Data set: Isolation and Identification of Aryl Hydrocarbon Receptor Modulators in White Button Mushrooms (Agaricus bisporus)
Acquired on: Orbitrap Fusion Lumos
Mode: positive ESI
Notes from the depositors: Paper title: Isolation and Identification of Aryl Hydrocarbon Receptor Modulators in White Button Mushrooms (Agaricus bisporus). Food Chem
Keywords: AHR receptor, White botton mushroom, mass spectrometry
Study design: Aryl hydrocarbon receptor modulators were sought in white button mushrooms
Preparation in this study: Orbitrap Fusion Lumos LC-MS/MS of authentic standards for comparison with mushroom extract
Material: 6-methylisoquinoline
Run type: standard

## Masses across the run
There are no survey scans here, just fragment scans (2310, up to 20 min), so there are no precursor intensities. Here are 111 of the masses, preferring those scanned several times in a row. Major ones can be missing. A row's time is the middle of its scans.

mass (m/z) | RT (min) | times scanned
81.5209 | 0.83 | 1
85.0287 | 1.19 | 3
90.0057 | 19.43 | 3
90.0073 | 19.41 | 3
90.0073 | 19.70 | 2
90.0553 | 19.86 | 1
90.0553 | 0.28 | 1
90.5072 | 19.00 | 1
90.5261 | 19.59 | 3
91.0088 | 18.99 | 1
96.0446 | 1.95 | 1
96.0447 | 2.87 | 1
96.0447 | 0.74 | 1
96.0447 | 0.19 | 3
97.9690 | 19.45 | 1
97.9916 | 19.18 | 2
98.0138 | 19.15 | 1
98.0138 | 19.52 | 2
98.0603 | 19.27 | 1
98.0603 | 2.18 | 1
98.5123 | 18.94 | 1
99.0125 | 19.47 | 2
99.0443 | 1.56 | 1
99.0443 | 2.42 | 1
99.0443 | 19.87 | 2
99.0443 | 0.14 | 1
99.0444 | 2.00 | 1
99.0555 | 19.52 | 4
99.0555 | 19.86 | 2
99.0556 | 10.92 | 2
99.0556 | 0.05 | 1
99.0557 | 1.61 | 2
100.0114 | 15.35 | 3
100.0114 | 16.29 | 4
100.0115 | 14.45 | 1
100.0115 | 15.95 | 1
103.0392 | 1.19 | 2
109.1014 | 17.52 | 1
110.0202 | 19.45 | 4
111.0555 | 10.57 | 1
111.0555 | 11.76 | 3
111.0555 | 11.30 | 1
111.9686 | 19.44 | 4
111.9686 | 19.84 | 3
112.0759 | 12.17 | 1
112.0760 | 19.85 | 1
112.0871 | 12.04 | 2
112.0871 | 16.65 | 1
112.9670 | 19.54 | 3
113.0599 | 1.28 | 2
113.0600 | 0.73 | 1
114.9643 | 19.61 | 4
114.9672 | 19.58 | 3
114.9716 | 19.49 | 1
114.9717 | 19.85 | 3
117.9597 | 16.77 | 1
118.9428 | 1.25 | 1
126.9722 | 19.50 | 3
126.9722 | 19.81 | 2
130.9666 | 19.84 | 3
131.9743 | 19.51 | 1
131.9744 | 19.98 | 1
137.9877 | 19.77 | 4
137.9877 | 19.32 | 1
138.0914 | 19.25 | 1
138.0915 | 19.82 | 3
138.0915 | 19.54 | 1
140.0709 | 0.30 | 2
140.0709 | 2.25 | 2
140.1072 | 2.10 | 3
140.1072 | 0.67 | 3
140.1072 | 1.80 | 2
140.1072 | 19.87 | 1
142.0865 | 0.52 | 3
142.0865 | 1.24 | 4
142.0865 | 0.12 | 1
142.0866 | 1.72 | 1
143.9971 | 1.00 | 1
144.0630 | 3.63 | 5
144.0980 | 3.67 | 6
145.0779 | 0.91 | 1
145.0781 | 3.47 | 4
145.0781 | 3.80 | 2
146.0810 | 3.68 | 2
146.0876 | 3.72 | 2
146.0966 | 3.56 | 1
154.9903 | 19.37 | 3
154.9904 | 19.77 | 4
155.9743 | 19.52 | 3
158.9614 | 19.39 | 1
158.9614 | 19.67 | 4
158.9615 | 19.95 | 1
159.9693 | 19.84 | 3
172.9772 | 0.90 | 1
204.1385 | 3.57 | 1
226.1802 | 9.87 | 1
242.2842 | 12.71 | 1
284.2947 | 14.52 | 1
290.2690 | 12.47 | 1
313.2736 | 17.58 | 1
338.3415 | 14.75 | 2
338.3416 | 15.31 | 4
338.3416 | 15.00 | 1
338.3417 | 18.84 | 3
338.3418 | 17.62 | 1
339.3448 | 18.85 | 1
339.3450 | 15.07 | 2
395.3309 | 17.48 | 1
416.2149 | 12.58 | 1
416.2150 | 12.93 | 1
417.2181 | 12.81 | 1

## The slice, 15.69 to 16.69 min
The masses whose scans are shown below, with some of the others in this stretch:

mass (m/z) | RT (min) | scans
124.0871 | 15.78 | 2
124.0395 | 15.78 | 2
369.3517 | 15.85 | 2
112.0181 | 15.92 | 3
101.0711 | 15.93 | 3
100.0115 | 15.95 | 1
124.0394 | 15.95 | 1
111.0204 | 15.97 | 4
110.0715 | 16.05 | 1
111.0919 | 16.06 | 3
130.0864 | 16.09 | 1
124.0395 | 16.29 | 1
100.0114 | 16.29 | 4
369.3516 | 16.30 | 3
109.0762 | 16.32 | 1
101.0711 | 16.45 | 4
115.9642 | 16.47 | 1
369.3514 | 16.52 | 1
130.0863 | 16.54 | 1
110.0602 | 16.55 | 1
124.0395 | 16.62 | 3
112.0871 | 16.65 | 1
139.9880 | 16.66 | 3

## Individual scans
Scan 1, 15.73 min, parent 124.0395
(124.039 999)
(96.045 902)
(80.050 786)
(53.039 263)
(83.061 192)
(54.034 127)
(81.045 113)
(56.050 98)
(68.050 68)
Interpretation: Ion formula C6H6NO2+; adduct and structure open. Likely class: Pyridines and derivatives.
Peak assignments:
124.039 = C6H6NO2+ precursor
96.045 = C5H6NO+
80.050 = C5H6N+
68.050 = C4H6N+
54.034 = C3H4N+
53.039 = C4H5+

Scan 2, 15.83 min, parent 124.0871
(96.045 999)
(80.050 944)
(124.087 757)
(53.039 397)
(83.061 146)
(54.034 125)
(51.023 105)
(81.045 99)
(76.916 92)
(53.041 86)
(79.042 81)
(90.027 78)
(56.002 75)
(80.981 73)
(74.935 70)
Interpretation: Ion C6H10N3+, likely [M+H]+ of C6H9N3; structure open.
Candidates for C6H9N3 [M+H]+, with the chance of each:
benzene-1,3,5-triamine, Nc1cc(N)cc(N)c1 (0.12)
2,5-dimethylpyrimidin-4-amine, Cc1ncc(C)c(N)n1 (0.05)
2-amino-4,6-dimethylpyrimidine, Cc1cc(C)nc(N)n1 (0.04)
not listed (0.79)
Peak assignments:
124.087 = C6H10N3+ precursor
83.061 = C4H7N2+
81.045 = C4H5N2+
80.050 = C5H6N+
54.034 = C3H4N+
53.039 = C4H5+
51.023 = C4H3+

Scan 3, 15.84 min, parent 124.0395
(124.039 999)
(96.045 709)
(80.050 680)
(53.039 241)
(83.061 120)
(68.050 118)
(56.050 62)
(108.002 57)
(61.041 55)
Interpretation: Ion formula C6H6NO2+; adduct and structure open. Likely class: Pyridines and derivatives.
Peak assignments:
124.039 = C6H6NO2+ precursor
96.045 = C5H6NO+
80.050 = C5H6N+
68.050 = C4H6N+
53.039 = C4H5+

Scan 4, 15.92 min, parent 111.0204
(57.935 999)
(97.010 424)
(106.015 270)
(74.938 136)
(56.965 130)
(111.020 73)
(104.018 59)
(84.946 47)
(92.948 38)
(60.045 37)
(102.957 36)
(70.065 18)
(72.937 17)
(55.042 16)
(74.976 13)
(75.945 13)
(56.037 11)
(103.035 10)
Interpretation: Reads as inorganic or metal-containing ion. A better scan would help confirm this.

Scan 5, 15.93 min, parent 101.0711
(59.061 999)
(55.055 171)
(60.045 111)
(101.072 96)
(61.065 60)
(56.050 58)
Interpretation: Ion C4H9N2O+, likely [M+H]+ of C4H8N2O; structure open.
Peak assignments:
101.072 = C4H9N2O+ precursor
60.045 = C2H6NO+
59.061 = C2H7N2+
56.050 = C3H6N+

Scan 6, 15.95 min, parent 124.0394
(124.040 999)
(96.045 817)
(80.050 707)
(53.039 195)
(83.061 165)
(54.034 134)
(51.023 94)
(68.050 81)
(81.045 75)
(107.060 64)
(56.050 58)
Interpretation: Ion formula C6H6NO2+; adduct and structure open. Likely class: Pyridines and derivatives.
Peak assignments:
124.040 = C6H6NO2+ precursor
96.045 = C5H6NO+
80.050 = C5H6N+
68.050 = C4H6N+
54.034 = C3H4N+
53.039 = C4H5+
51.023 = C4H3+

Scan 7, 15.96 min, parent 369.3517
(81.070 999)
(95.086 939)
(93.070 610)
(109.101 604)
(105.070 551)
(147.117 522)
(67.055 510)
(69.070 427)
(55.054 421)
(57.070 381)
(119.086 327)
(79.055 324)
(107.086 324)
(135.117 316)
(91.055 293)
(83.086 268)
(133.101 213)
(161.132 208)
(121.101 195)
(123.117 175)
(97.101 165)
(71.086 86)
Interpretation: Ion formula C27H45+; adduct and structure open. Likely class: Steroids and steroid derivatives.
Peak assignments:
161.132 = C12H17+
147.117 = C11H15+
135.117 = C10H15+
133.101 = C10H13+
123.117 = C9H15+
121.101 = C9H13+
119.086 = C9H11+
109.101 = C8H13+
107.086 = C8H11+
105.070 = C8H9+
97.101 = C7H13+
95.086 = C7H11+
93.070 = C7H9+
91.055 = C7H7+
83.086 = C6H11+
81.070 = C6H9+
79.055 = C6H7+
71.086 = C5H11+
69.070 = C5H9+
67.055 = C5H7+
57.070 = C4H9+
55.054 = C4H7+

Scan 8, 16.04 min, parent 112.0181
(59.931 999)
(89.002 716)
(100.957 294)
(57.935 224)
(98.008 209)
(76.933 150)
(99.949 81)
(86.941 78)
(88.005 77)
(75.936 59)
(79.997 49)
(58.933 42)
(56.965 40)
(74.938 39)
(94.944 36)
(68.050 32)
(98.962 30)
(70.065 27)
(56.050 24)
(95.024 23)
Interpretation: Reads as inorganic or metal-containing ion.

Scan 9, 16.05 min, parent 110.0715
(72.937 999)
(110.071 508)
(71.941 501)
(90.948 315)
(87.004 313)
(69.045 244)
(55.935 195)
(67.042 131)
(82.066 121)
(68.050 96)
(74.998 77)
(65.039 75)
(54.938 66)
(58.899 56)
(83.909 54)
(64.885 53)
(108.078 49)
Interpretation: Ion formula C5H8N3+; adduct and structure open. May be an in-source fragment. Some main peaks are unassigned, so the spectrum may be mixed.

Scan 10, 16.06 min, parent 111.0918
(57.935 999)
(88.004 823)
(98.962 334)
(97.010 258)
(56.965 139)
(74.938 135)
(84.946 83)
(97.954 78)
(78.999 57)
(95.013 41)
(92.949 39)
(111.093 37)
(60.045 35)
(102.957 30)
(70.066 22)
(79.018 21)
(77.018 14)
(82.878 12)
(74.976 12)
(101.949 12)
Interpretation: Tentative composition C6H11N2+. A better scan would help confirm this. Some main peaks are unassigned, so the spectrum may be mixed.

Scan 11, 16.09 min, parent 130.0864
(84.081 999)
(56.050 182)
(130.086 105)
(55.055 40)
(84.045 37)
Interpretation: [M+H]+ of C6H11NO2; best candidate, uncertain: Pipecolic acid, O=C(O)C1CCCCN1. Likely class: Carboxylic acids and derivatives.
Candidates for C6H11NO2 [M+H]+, with the chance of each:
Pipecolic acid, O=C(O)C1CCCCN1 (0.67)
not listed (0.33)
Peak assignments:
130.086 = C6H12NO2+ precursor
84.081 = C5H10N+
56.050 = C3H6N+

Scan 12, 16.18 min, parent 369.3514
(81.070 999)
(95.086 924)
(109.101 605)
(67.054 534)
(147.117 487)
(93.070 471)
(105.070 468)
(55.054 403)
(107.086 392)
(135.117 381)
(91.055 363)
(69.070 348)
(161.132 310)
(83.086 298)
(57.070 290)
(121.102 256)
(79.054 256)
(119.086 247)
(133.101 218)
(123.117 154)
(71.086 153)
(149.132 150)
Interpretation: Ion formula C27H45+; adduct and structure open. Likely class: Steroids and steroid derivatives.
Peak assignments:
161.132 = C12H17+
149.132 = C11H17+
147.117 = C11H15+
135.117 = C10H15+
133.101 = C10H13+
123.117 = C9H15+
121.102 = C9H13+
119.086 = C9H11+
109.101 = C8H13+
107.086 = C8H11+
105.070 = C8H9+
95.086 = C7H11+
93.070 = C7H9+
91.055 = C7H7+
83.086 = C6H11+
81.070 = C6H9+
79.054 = C6H7+
71.086 = C5H11+
69.070 = C5H9+
67.054 = C5H7+
57.070 = C4H9+
55.054 = C4H7+

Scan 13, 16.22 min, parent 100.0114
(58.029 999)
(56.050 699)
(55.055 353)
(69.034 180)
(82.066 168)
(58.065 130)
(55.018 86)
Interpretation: Formula: undetermined. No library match.

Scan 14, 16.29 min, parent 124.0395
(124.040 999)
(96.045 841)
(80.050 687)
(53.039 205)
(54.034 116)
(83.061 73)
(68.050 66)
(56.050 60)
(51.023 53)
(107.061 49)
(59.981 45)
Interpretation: Ion formula C6H6NO2+; adduct and structure open. Likely class: Pyridines and derivatives.
Peak assignments:
124.040 = C6H6NO2+ precursor
96.045 = C5H6NO+
80.050 = C5H6N+
68.050 = C4H6N+
54.034 = C3H4N+
53.039 = C4H5+
51.023 = C4H3+

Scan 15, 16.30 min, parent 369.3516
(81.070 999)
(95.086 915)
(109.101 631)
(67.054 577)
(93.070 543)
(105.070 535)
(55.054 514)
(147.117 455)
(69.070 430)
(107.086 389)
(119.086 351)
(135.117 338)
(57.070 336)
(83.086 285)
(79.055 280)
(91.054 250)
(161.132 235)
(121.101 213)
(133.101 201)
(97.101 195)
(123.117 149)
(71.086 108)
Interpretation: Ion formula C27H45+; adduct and structure open. Likely class: Steroids and steroid derivatives.
Peak assignments:
161.132 = C12H17+
147.117 = C11H15+
135.117 = C10H15+
133.101 = C10H13+
123.117 = C9H15+
121.101 = C9H13+
119.086 = C9H11+
109.101 = C8H13+
107.086 = C8H11+
105.070 = C8H9+
97.101 = C7H13+
95.086 = C7H11+
93.070 = C7H9+
91.054 = C7H7+
83.086 = C6H11+
81.070 = C6H9+
79.055 = C6H7+
71.086 = C5H11+
69.070 = C5H9+
67.054 = C5H7+
57.070 = C4H9+
55.054 = C4H7+

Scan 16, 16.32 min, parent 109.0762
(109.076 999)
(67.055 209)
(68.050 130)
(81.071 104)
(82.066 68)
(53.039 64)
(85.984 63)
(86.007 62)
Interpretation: Ion formula C6H9N2+; adduct and structure open. Likely class: Diazines.
Peak assignments:
109.076 = C6H9N2+ precursor
82.066 = C5H8N+
68.050 = C4H6N+
67.055 = C5H7+
53.039 = C4H5+

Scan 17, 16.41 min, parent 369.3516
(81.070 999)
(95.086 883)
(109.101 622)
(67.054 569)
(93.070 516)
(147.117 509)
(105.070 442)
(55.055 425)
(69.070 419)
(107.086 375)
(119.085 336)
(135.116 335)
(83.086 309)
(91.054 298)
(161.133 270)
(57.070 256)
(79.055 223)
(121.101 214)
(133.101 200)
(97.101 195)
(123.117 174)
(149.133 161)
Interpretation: Ion formula C27H45+; adduct and structure open. Likely class: Steroids and steroid derivatives.
Peak assignments:
161.133 = C12H17+
149.133 = C11H17+
147.117 = C11H15+
135.116 = C10H15+
133.101 = C10H13+
123.117 = C9H15+
121.101 = C9H13+
119.085 = C9H11+
109.101 = C8H13+
107.086 = C8H11+
105.070 = C8H9+
97.101 = C7H13+
95.086 = C7H11+
93.070 = C7H9+
91.054 = C7H7+
83.086 = C6H11+
81.070 = C6H9+
79.055 = C6H7+
69.070 = C5H9+
67.054 = C5H7+
57.070 = C4H9+
55.055 = C4H7+

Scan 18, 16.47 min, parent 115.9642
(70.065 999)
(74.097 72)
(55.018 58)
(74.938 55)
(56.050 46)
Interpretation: Formula: undetermined. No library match.

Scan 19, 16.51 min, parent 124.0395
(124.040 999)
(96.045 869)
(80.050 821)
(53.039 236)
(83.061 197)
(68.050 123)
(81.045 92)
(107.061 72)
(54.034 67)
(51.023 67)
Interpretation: Ion formula C6H6NO2+; adduct and structure open. Likely class: Pyridines and derivatives.
Peak assignments:
124.040 = C6H6NO2+ precursor
96.045 = C5H6NO+
80.050 = C5H6N+
68.050 = C4H6N+
54.034 = C3H4N+
53.039 = C4H5+
51.023 = C4H3+

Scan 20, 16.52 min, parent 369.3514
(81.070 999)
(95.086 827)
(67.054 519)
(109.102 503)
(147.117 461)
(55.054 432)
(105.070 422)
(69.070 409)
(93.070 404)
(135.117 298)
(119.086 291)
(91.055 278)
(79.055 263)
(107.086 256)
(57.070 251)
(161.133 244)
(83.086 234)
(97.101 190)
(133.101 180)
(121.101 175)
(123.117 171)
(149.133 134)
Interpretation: Ion formula C27H45+; adduct and structure open. Likely class: Steroids and steroid derivatives.
Peak assignments:
161.133 = C12H17+
149.133 = C11H17+
147.117 = C11H15+
135.117 = C10H15+
133.101 = C10H13+
123.117 = C9H15+
121.101 = C9H13+
119.086 = C9H11+
109.102 = C8H13+
107.086 = C8H11+
105.070 = C8H9+
97.101 = C7H13+
95.086 = C7H11+
93.070 = C7H9+
91.055 = C7H7+
83.086 = C6H11+
81.070 = C6H9+
79.055 = C6H7+
69.070 = C5H9+
67.054 = C5H7+
57.070 = C4H9+
55.054 = C4H7+

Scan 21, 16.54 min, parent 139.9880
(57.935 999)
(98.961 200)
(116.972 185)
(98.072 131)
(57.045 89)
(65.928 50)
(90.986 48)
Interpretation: Reads as inorganic or metal-containing ion.

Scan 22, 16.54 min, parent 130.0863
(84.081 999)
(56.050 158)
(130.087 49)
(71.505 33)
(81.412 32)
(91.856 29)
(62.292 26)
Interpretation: Ion C6H12NO2+, likely [M+H]+ of C6H11NO2; structure open. Likely class: Carboxylic acids and derivatives.
Candidates for C6H11NO2 [M+H]+, with the chance of each:
Pipecolic acid, O=C(O)C1CCCCN1 (0.34)
not listed (0.66)
Peak assignments:
130.087 = C6H12NO2+ precursor
84.081 = C5H10N+
56.050 = C3H6N+

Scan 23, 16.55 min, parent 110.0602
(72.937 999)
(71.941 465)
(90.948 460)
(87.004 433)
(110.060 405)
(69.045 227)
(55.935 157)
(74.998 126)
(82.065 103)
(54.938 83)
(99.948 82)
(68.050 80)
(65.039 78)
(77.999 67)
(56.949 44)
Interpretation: Tentative composition C6H8NO+. Some main peaks are unassigned, so the spectrum may be mixed.

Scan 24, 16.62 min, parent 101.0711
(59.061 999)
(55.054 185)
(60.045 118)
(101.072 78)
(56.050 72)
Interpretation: Ion C4H9N2O+, likely [M+H]+ of C4H8N2O; structure open.
Peak assignments:
101.072 = C4H9N2O+ precursor
60.045 = C2H6NO+
59.061 = C2H7N2+
56.050 = C3H6N+

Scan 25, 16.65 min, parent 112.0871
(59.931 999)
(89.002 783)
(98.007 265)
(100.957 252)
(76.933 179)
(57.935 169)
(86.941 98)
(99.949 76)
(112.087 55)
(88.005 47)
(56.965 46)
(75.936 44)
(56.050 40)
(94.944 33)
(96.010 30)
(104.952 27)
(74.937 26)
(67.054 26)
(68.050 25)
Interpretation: Tentative composition C5H10N3+. Some main peaks are unassigned, so the spectrum may be mixed.

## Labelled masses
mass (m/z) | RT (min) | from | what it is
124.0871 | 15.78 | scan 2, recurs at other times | probably C6H9N3 [M+H]+ (perhaps background, or a peak's tail)
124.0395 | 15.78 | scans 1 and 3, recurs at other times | C6H6NO2+ (perhaps background, or a peak's tail)
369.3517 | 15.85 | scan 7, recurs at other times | C27H45+ (perhaps background, or a peak's tail)
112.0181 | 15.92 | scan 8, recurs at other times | probably an inorganic or metal-containing ion (perhaps background, or a peak's tail)
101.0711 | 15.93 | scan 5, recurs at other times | probably C4H8N2O [M+H]+ (perhaps background, or a peak's tail)
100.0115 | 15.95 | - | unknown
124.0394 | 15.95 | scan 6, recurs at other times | C6H6NO2+ (perhaps background, or a peak's tail)
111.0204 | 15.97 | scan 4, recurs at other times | probably an inorganic or metal-containing ion (perhaps background, or a peak's tail)
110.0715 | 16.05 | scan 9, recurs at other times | probably C5H8N3+ (the spectrum may be mixed) (perhaps background, or a peak's tail)
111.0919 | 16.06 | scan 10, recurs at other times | tentatively C6H11N2+ (the spectrum may be mixed) (perhaps background, or a peak's tail)
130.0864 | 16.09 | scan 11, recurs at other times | tentatively Pipecolic acid, C6H11NO2 [M+H]+ (perhaps background, or a peak's tail)
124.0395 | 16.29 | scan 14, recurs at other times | C6H6NO2+ (perhaps background, or a peak's tail)
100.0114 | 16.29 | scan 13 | unknown
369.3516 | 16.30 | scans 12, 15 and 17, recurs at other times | C27H45+ (perhaps background, or a peak's tail)
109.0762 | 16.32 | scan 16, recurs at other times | C6H9N2+ (perhaps background, or a peak's tail)
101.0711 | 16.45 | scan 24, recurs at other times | probably C4H8N2O [M+H]+ (perhaps background, or a peak's tail)
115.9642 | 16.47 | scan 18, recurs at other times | unknown (perhaps background, or a peak's tail)
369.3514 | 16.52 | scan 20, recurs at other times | C27H45+ (perhaps background, or a peak's tail)
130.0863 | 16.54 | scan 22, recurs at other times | probably C6H11NO2 [M+H]+ (perhaps background, or a peak's tail)
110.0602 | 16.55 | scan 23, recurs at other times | tentatively C6H8NO+ (the spectrum may be mixed) (perhaps background, or a peak's tail)
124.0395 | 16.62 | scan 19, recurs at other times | C6H6NO2+ (perhaps background, or a peak's tail)
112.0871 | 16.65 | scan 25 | tentatively C5H10N3+ (the spectrum may be mixed)
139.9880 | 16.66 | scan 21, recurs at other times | probably an inorganic or metal-containing ion (perhaps background, or a peak's tail)